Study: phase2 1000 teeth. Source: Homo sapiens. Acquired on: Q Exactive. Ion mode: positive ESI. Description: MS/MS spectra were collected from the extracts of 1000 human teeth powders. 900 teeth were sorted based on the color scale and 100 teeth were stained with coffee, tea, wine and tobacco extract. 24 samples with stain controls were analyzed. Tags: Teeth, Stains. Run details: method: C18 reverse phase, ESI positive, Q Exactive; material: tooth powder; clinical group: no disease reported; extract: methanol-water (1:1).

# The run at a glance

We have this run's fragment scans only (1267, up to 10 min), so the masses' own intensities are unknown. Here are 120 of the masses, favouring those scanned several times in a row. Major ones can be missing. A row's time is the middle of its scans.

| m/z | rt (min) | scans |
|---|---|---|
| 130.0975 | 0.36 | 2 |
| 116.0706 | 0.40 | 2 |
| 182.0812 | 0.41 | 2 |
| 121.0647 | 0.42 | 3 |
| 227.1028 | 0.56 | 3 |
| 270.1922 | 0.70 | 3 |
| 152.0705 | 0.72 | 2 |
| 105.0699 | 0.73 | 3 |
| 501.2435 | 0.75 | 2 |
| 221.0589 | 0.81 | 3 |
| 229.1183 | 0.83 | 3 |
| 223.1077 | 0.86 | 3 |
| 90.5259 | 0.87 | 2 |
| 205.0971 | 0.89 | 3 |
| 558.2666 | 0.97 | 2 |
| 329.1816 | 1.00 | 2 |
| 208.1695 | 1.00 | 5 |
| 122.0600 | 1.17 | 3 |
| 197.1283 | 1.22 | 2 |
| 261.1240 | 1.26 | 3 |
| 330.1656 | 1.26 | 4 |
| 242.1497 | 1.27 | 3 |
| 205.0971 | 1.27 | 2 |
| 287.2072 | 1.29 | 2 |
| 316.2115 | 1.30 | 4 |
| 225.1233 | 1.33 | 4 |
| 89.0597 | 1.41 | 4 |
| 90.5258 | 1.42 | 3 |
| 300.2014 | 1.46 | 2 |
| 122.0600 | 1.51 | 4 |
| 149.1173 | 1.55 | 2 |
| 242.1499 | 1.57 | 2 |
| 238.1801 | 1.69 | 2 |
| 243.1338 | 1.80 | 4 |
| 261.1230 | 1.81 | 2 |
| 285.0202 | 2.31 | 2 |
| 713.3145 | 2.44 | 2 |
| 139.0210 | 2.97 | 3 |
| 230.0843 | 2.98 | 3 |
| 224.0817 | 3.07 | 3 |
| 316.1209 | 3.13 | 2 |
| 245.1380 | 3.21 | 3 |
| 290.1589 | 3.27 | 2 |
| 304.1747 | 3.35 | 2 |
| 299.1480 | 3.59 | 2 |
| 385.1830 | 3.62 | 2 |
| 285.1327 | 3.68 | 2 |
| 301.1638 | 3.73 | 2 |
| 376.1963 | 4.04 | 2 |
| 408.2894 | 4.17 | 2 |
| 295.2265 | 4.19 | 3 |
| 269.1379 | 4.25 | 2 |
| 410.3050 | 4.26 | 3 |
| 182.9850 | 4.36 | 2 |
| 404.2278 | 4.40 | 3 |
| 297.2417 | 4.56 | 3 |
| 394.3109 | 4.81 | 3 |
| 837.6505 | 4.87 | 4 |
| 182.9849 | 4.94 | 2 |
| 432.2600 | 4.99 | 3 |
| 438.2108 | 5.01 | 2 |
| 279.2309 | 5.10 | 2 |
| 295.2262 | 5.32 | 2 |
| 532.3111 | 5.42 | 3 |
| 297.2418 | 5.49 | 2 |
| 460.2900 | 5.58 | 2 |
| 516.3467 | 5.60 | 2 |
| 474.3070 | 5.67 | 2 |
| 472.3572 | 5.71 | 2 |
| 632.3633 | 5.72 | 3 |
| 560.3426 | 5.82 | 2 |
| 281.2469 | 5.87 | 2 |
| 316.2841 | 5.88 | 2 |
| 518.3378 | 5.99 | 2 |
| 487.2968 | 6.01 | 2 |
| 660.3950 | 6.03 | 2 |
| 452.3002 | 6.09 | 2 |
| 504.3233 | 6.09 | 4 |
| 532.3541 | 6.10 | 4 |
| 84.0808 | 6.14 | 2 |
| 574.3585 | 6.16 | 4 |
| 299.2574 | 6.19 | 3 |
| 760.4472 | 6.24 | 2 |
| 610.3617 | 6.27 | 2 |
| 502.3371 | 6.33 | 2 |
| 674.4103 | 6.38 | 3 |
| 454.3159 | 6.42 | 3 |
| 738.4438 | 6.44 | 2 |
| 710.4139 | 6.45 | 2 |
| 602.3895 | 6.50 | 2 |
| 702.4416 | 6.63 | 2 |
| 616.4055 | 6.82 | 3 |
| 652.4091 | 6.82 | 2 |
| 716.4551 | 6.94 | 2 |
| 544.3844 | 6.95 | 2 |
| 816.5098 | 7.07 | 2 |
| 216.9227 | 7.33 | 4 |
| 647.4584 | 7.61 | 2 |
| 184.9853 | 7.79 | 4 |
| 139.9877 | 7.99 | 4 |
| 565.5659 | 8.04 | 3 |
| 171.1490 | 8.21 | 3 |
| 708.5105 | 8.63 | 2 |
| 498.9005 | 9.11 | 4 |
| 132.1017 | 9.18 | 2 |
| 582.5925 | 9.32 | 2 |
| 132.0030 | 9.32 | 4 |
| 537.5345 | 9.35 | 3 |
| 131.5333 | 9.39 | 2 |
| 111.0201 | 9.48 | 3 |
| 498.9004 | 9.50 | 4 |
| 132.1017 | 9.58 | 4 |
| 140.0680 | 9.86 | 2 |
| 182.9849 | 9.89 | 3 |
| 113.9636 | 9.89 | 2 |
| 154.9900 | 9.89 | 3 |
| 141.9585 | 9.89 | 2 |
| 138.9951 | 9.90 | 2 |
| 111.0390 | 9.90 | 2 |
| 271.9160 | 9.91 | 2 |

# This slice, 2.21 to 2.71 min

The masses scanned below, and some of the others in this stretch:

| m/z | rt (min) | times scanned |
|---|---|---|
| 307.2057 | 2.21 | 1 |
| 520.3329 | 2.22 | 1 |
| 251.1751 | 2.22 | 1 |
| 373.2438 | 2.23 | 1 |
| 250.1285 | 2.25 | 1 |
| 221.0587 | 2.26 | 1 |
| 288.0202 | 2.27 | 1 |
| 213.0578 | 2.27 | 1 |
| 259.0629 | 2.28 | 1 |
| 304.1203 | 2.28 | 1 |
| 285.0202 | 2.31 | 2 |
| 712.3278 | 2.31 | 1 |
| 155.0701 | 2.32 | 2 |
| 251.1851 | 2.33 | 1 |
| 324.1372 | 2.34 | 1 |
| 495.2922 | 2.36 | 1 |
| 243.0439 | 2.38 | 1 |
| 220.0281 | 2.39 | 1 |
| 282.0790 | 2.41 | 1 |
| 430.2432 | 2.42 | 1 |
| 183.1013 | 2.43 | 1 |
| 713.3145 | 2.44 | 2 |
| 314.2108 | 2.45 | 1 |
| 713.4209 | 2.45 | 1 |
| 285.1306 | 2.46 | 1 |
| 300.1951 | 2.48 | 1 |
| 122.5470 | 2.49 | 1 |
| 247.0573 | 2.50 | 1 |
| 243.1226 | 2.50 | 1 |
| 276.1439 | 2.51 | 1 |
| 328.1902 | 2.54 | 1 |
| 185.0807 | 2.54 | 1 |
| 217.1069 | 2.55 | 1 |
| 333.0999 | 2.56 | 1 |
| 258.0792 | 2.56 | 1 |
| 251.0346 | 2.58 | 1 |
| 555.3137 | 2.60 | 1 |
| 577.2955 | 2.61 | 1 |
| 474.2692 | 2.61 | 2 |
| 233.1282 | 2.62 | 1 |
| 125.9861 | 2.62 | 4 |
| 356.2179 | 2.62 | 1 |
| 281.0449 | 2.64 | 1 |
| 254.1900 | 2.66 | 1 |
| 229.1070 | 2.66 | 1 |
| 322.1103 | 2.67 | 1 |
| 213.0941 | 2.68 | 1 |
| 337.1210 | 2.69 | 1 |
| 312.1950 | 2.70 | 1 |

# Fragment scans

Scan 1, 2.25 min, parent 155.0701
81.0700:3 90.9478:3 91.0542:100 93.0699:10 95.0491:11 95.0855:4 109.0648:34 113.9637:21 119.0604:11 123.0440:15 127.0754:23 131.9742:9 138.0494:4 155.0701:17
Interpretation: Composition C8H11O3+; not identified further.
Assigned peaks:
155.0701: precursor
127.0754: C7H11O2+ loss of CO
123.0440: C7H7O2+ loss of CH4O
109.0648: C7H9O+ loss of CH2O2
95.0491: C6H7O+ loss of C2H4O2
93.0699: C7H9+ loss of CH2O3
91.0542: C7H7+ loss of CH2O2 + H2O

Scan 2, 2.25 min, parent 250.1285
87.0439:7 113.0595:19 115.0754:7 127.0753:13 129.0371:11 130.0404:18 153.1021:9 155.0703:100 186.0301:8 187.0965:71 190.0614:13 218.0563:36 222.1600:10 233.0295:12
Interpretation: Ion formula probably C10H20NO6+.
Assigned peaks:
187.0965: C9H15O4+ loss of CH5NO2
155.0703: C8H11O3+
130.0404: C9H6O+•
127.0753: C7H11O2+
115.0754: C6H11O2+
113.0595: C6H9O2+
87.0439: C4H7O2+

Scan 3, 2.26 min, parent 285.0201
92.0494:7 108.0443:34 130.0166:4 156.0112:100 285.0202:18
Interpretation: C10H9ClN4O2S, seen as [M+H]+. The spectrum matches Sulfachloropyridazine, Nc1ccc(S(=O)(=O)Nc2ccc(Cl)nn2)cc1 (MSI level 2). Regioisomers cannot be ruled out by MS2.
Assigned peaks:
285.0202: precursor
156.0112: C6H6NO2S+
130.0166: C4H5ClN3+
108.0443: C6H6NO+
92.0494: C6H6N+

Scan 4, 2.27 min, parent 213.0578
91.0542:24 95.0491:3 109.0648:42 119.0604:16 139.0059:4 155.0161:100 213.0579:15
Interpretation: Tentatively 1-(4-methylphenyl)sulfonylpropan-2-one, CC(=O)CS(=O)(=O)c1ccc(C)cc1 or a related isomer (C10H12O3S, [M+H]+).
Ranked candidates for C10H12O3S [M+H]+:
1-(4-methylphenyl)sulfonylpropan-2-one, CC(=O)CS(=O)(=O)c1ccc(C)cc1 (34%)
not listed (66%)
Assigned peaks:
213.0579: precursor
155.0161: C7H7O2S+ loss of C3H6O
109.0648: C7H9O+
91.0542: C7H7+

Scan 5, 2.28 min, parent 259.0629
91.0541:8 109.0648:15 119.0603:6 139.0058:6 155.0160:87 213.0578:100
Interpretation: [M+H]+ of C11H14O5S; best candidate, uncertain: 2-hydroxy-2-methyl-3-(4-methylphenyl)sulfonylpropanoic acid, Cc1ccc(S(=O)(=O)CC(C)(O)C(=O)O)cc1.
Ranked candidates for C11H14O5S [M+H]+:
2-hydroxy-2-methyl-3-(4-methylphenyl)sulfonylpropanoic acid, Cc1ccc(S(=O)(=O)CC(C)(O)C(=O)O)cc1 (68%)
not listed (32%)
Assigned peaks:
213.0578: C10H13O3S+ loss of CH2O2
155.0160: C7H7O2S+
139.0058: C3H7O4S+
109.0648: C7H9O+
91.0541: C7H7+

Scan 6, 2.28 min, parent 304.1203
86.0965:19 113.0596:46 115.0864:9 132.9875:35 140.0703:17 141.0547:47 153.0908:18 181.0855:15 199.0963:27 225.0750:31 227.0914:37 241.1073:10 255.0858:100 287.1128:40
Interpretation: Low-mass fragments fit 141.0547 C7H9O3+, 113.0596 C6H9O2+, 86.0965 C5H12N+.

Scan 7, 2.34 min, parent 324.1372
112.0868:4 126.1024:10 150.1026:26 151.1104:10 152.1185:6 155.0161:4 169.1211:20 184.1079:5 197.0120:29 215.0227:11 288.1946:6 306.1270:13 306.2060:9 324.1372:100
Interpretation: Mass differences fit H2O to 306.1270. Low-mass fragments fit 150.1026 C8H12N3+, 126.1024 C6H12N3+, 112.0868 C5H10N3+.

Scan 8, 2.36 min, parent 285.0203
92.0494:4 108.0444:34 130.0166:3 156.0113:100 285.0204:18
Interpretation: Sulfachloropyridazine, C10H9ClN4O2S, [M+H]+, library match (level 2). SMILES O=S(=O)(Nc1ccc(Cl)nn1)c1ccc(N)cc1.
Assigned peaks:
285.0204: precursor
156.0113: C6H6NO2S+
130.0166: C4H5ClN3+
108.0444: C6H6NO+
92.0494: C6H6N+

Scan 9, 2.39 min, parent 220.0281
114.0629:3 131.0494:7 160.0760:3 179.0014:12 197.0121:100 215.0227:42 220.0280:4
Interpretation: Reads as metal adduct ion.

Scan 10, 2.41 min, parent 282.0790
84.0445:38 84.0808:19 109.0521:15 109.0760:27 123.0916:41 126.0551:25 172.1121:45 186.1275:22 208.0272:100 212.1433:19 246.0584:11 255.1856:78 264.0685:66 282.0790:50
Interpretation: Mass differences fit H2O to 264.0685, 2 H2O to 246.0584. Low-mass fragments fit 172.1121 C12H14N+, 126.0551 C6H8NO2+, 84.0808 C5H10N+, 84.0445 C4H6NO+.

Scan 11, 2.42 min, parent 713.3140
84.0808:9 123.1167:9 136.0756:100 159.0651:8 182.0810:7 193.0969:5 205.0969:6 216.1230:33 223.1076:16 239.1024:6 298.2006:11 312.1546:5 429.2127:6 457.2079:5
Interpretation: Likely formula C34H44N6O11 ([M+H]+, ion C34H45N6O11+).
Ranked candidates for C34H44N6O11 [M+H]+:
CC(C)CC(NC(=O)C1CCC(=O)N1)C(=O)NC(CO)C(=O)NC(Cc1ccc(O)cc1)C(=O)NCC(=O)NC(Cc1ccc(O)cc1)C(=O)O (in silico) (14%)
CCC(C)C(NC(=O)C1CCC(=O)N1)C(=O)NC(CO)C(=O)NC(Cc1ccc(O)cc1)C(=O)NCC(=O)NC(Cc1ccc(O)cc1)C(=O)O (in silico) (4%)
not listed (82%)
Assigned peaks:
312.1546: C14H22N3O5+
298.2006: C16H28NO4+
239.1024: C11H15N2O4+
223.1076: C11H15N2O3+
216.1230: C10H18NO4+
205.0969: C11H13N2O2+
193.0969: C10H13N2O2+
182.0810: C9H12NO3+
159.0651: C7H11O4+
136.0756: C8H10NO+
123.1167: C9H15+
84.0808: C5H10N+

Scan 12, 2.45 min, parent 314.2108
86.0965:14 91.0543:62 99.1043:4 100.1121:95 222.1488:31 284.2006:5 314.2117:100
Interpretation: Composition C20H28NO2+; not identified further.
Assigned peaks:
314.2117: precursor
284.2006: C19H26NO+ loss of CH2O
222.1488: C13H20NO2+ loss of C7H8
100.1121: C6H14N+
91.0543: C7H7+
86.0965: C5H12N+

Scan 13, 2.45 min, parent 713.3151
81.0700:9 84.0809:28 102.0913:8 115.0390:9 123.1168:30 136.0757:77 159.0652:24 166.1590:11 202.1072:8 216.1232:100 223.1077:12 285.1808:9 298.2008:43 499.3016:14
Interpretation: Likely formula C34H44N6O11 ([M+H]+, ion C34H45N6O11+).
Ranked candidates for C34H44N6O11 [M+H]+:
CC(C)CC(NC(=O)C1CCC(=O)N1)C(=O)NC(CO)C(=O)NC(Cc1ccc(O)cc1)C(=O)NCC(=O)NC(Cc1ccc(O)cc1)C(=O)O (in silico) (14%)
CCC(C)C(NC(=O)C1CCC(=O)N1)C(=O)NC(CO)C(=O)NC(Cc1ccc(O)cc1)C(=O)NCC(=O)NC(Cc1ccc(O)cc1)C(=O)O (in silico) (4%)
not listed (82%)
Assigned peaks:
298.2008: C16H28NO4+
285.1808: C14H25N2O4+
223.1077: C11H15N2O3+
216.1232: C10H18NO4+
202.1072: C9H16NO4+
166.1590: C11H20N+
159.0652: C7H11O4+
136.0757: C8H10NO+
123.1168: C9H15+
115.0390: C5H7O3+
102.0913: C5H12NO+
84.0809: C5H10N+
81.0700: C6H9+

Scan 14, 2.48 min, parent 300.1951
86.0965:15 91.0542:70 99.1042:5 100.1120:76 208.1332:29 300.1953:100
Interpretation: Likely formula C19H25NO2 ([M+H]+, ion C19H26NO2+).
Ranked candidates for C19H25NO2 [M+H]+:
N,N-diethyl-2-(4-phenylmethoxyphenoxy)ethanamine, CCN(CC)CCOc1ccc(OCc2ccccc2)cc1 (20%)
N,N-diethyl-2-(2-phenylmethoxyphenoxy)ethanamine, CCN(CC)CCOc1ccccc1OCc1ccccc1 (5%)
N-[2-(4-phenylmethoxyphenoxy)ethyl]butan-1-amine, CCCCNCCOc1ccc(OCc2ccccc2)cc1 (5%)
not listed (70%)
Assigned peaks:
300.1953: precursor
208.1332: C12H18NO2+ loss of C7H8
100.1120: C6H14N+
91.0542: C7H7+
86.0965: C5H12N+

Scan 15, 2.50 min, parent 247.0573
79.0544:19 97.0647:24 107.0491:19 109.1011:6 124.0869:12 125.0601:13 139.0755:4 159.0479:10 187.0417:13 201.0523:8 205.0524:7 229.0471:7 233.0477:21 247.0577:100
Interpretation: Mass differences fit H2O to 229.0471, CH2O2 to 201.0523. Low-mass fragments fit 125.0601 C7H9O2+, 124.0869 C6H10N3+, 107.0491 C7H7O+, 97.0647 C6H9O+, 79.0544 C6H7+.

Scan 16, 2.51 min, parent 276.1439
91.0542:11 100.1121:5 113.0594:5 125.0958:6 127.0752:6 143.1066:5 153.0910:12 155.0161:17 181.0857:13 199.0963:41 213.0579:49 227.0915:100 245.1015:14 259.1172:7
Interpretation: Likely formula C12H18O6 ([M+NH4]+, ion C12H22NO6+).
Assigned peaks:
259.1172: C12H19O6+ loss of NH3
245.1015: C11H17O6+ loss of CH5N
227.0915: C11H15O5+
199.0963: C10H15O4+ loss of C2H7NO2
181.0857: C10H13O3+
153.0910: C9H13O2+
143.1066: C8H15O2+
127.0752: C7H11O2+
125.0958: C8H13O+
113.0594: C6H9O2+
91.0542: C7H7+

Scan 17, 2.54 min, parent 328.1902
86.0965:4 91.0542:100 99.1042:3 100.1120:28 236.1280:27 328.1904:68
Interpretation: Composition C20H26NO3+; not identified further.
Assigned peaks:
328.1904: precursor
236.1280: C13H18NO3+ loss of C7H8
100.1120: C6H14N+
91.0542: C7H7+
86.0965: C5H12N+

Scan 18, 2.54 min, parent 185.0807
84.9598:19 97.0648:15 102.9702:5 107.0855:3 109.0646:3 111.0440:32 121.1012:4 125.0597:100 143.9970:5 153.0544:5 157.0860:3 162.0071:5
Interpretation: Composition C9H13O4+; not identified further.
Assigned peaks:
153.0544: C8H9O3+ loss of CH4O
125.0597: C7H9O2+ loss of C2H4O2
111.0440: C6H7O2+ loss of C3H6O2
97.0648: C6H9O+ loss of C3H4O3

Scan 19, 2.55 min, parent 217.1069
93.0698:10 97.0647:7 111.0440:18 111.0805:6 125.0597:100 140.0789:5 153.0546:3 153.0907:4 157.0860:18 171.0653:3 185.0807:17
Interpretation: Likely formula C10H16O5 ([M+H]+, ion C10H17O5+).
Ranked candidates for C10H16O5 [M+H]+:
dimethyl 4-oxooctanedioate, COC(=O)CCCC(=O)CCC(=O)OC (6%)
dimethyl 3-acetylhexanedioate, COC(=O)CCC(CC(=O)OC)C(C)=O (4%)
not listed (90%)
Assigned peaks:
185.0807: C9H13O4+ loss of CH4O
157.0860: C8H13O3+ loss of C2H4O2
153.0907: C9H13O2+ loss of CH2O2 + H2O
125.0597: C7H9O2+ loss of C3H8O3
111.0805: C7H11O+
111.0440: C6H7O2+
97.0647: C6H9O+
93.0698: C7H9+

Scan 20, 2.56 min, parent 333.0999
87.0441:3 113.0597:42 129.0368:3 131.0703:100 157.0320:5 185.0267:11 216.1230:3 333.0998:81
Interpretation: Ranked ion formulas (unconfirmed): C16H18N2O4P+ 0.55. If right, neutral C16H17N2O4P, [M+H]+. Low-mass fragments fit 131.0703 C6H11O3+, 113.0597 C6H9O2+.

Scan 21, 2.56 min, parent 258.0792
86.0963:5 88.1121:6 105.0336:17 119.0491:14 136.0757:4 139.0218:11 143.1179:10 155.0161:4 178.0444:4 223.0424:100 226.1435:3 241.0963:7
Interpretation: Ion formula probably C11H16NO4S+.
Assigned peaks:
223.0424: C11H11O3S+ loss of H2O + NH3
139.0218: C7H7OS+
119.0491: C8H7O+
105.0336: C7H5O+
86.0963: C5H12N+

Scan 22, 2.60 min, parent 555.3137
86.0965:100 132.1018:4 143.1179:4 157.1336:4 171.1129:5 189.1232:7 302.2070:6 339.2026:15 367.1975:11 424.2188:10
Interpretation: Likely formula C25H42N6O8 ([M+H]+, ion C25H43N6O8+).
Assigned peaks:
424.2188: C19H30N5O6+
367.1975: C17H27N4O5+
302.2070: C14H28N3O4+
189.1232: C8H17N2O3+
171.1129: C8H15N2O2+
132.1018: C6H14NO2+
86.0965: C5H12N+

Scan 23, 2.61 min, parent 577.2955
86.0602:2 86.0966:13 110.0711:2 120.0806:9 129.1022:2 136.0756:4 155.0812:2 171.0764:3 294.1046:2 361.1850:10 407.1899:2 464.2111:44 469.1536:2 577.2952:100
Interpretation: Appears at about the same time as scan 22, and together they fit one molecule, C25H42N6O8, as [M+H]+ there and [M+Na]+ here. The ion is then C25H42N6NaO8+.
Assigned peaks:
577.2952: precursor
464.2111: C19H31N5NaO7+
171.0764: C7H11N2O3+
155.0812: C7H11N2O2+
136.0756: C8H10NO+
129.1022: C6H13N2O+
120.0806: C8H10N+
110.0711: C5H8N3+
86.0966: C5H12N+

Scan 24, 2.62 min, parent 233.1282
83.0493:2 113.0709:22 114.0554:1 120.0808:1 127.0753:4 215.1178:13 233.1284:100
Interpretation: Likely formula C13H16N2O2 ([M+H]+, ion C13H17N2O2+).
Assigned peaks:
233.1284: precursor
215.1178: C13H15N2O+ loss of H2O
127.0753: C7H11O2+
120.0808: C8H10N+
113.0709: C5H9N2O+
83.0493: C5H7O+

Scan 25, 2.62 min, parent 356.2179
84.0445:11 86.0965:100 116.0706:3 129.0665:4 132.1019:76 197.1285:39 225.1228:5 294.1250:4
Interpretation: Composition C17H30N3O5+; not identified further.
Assigned peaks:
225.1228: C11H17N2O3+
197.1285: C10H17N2O2+
132.1019: C6H14NO2+
86.0965: C5H12N+
84.0445: C4H6NO+

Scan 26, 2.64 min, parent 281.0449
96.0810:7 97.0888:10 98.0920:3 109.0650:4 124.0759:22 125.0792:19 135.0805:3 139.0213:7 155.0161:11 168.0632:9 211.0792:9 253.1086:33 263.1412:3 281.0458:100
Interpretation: Low-mass fragments fit 124.0759 C7H10NO+, 96.0810 C6H10N+.

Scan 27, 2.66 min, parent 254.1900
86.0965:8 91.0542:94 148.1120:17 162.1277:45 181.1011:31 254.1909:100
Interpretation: Composition C18H24N+; not identified further.
Assigned peaks:
254.1909: precursor
181.1011: C14H13+ loss of C4H11N
162.1277: C11H16N+ loss of C7H8
148.1120: C10H14N+
91.0542: C7H7+
86.0965: C5H12N+

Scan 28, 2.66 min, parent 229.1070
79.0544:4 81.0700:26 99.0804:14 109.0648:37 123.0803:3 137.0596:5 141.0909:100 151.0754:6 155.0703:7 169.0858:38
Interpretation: Likely formula C11H16O5 ([M+H]+, ion C11H17O5+).
Assigned peaks:
169.0858: C9H13O3+ loss of C2H4O2
155.0703: C8H11O3+ loss of C3H6O2
151.0754: C9H11O2+ loss of C2H6O3
141.0909: C8H13O2+ loss of C3H4O3
137.0596: C8H9O2+ loss of C3H8O3
109.0648: C7H9O+
99.0804: C6H11O+
81.0700: C6H9+

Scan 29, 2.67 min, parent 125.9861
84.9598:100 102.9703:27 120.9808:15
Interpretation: Probably not a sample metabolite as such: calcium adduct ion, CaC3H4NO2+.

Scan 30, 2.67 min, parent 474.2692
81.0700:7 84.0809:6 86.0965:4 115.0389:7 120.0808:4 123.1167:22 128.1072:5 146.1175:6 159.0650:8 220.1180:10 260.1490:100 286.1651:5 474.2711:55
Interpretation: Likely formula C23H39NO9 ([M+H]+, ion C23H40NO9+). Class: Carboxylic acids and derivatives.
Ranked candidates for C23H39NO9 [M+H]+:
COC(=O)CCC(=O)OCCOCCN1C(C)(C)CC(OC(=O)CCC(=O)OC)CC1(C)C (in silico) (22%)
not listed (78%)
Assigned peaks:
474.2711: precursor
286.1651: C14H24NO5+
260.1490: C12H22NO5+
220.1180: C9H18NO5+
159.0650: C7H11O4+
146.1175: C7H16NO2+
128.1072: C7H14NO+
123.1167: C9H15+
115.0389: C5H7O3+
86.0965: C5H12N+
84.0809: C5H10N+
81.0700: C6H9+

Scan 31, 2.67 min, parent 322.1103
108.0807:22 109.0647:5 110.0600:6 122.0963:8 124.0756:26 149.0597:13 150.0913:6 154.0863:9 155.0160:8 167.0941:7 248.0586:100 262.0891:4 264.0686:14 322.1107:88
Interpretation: Low-mass fragments fit 154.0863 C8H12NO2+, 150.0913 C9H12NO+, 124.0756 C7H10NO+, 122.0963 C8H12N+, 110.0600 C6H8NO+, 108.0807 C7H10N+.

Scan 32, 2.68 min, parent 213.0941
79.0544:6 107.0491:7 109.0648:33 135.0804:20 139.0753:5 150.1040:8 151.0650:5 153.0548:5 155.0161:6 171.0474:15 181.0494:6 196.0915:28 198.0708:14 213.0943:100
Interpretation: Likely formula C11H16O2S ([M+H]+, ion C11H17O2S+).
Ranked candidates for C11H16O2S [M+H]+:
Cc1cc(O)c(C(C)C)cc1S(C)=O (in silico) (19%)
not listed (81%)
Assigned peaks:
213.0943: precursor
198.0708: C10H14O2S+•
196.0915: C11H16OS+•
171.0474: C8H11O2S+ loss of C3H6
155.0161: C7H7O2S+ loss of C4H10
150.1040: C10H14O+•
139.0753: C8H11O2+ loss of C3H6S
135.0804: C9H11O+ loss of C2H6OS
109.0648: C7H9O+
107.0491: C7H7O+
79.0544: C6H7+

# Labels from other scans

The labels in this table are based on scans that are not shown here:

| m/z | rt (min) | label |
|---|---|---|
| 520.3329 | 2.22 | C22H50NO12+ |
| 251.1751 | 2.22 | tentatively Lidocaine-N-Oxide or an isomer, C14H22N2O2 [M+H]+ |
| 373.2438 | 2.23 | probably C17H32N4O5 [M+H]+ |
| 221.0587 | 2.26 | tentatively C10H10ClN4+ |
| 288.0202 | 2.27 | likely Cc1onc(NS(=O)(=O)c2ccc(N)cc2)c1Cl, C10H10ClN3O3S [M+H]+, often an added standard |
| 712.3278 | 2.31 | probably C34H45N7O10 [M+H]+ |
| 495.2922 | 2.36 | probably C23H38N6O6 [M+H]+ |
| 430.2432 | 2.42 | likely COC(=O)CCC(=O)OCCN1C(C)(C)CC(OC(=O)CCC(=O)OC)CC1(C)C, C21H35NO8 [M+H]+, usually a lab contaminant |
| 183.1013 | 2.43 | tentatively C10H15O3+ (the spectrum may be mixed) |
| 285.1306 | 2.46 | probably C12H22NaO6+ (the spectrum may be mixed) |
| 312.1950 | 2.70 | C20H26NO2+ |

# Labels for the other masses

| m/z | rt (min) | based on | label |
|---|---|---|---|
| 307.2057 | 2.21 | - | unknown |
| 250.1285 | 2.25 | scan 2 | tentatively C10H20NO6+ |
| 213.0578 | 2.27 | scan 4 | tentatively 1-(4-methylphenyl)sulfonylpropan-2-one or an isomer, C10H12O3S [M+H]+ |
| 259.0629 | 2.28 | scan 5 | tentatively 2-hydroxy-2-methyl-3-(4-methylphenyl)sulfonylpropanoic acid, C11H14O5S [M+H]+ |
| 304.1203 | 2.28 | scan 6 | unknown |
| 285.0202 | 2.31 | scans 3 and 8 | putatively Sulfachloropyridazine, C10H9ClN4O2S [M+H]+, often an added standard |
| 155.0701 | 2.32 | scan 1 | C8H11O3+ |
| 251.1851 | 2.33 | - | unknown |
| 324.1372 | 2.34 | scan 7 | unknown |
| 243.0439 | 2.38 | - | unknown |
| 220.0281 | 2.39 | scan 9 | probably a metal adduct ion |
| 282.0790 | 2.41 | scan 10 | unknown |
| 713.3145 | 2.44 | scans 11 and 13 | probably C34H44N6O11 [M+H]+ |
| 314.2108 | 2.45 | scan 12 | C20H28NO2+ |
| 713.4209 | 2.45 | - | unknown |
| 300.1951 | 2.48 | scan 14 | probably C19H25NO2 [M+H]+ |
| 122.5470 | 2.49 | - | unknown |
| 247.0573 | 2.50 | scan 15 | unknown |
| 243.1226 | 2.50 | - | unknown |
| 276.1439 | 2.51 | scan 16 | probably C12H18O6 [M+NH4]+ |
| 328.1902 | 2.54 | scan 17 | C20H26NO3+ |
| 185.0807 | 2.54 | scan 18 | C9H13O4+ |
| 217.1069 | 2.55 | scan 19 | probably C10H16O5 [M+H]+ |
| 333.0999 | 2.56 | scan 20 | unknown |
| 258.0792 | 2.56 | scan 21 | tentatively C11H16NO4S+ |
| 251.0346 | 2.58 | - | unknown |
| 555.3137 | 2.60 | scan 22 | probably C25H42N6O8 [M+H]+ |
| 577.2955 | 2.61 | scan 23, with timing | probably [M+Na]+ of the molecule that gives 555.3137 (C25H42N6O8) |
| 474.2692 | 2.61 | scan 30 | probably C23H39NO9 [M+H]+ |
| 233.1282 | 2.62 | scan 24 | probably C13H16N2O2 [M+H]+ |
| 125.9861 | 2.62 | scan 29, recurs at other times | probably a calcium adduct ion (perhaps background, or a peak's tail) |
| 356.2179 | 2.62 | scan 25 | C17H30N3O5+ |
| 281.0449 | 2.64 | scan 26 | unknown |
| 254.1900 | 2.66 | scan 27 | C18H24N+ |
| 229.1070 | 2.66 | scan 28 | probably C11H16O5 [M+H]+ |
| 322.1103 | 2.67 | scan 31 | unknown |
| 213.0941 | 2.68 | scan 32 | probably C11H16O2S [M+H]+ |
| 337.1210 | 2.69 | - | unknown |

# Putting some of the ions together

- At 2.60 min, 2 masses probably come from one molecule, C25H42N6O8: 555.3137 [M+H]+ and 577.2955 [M+Na]+.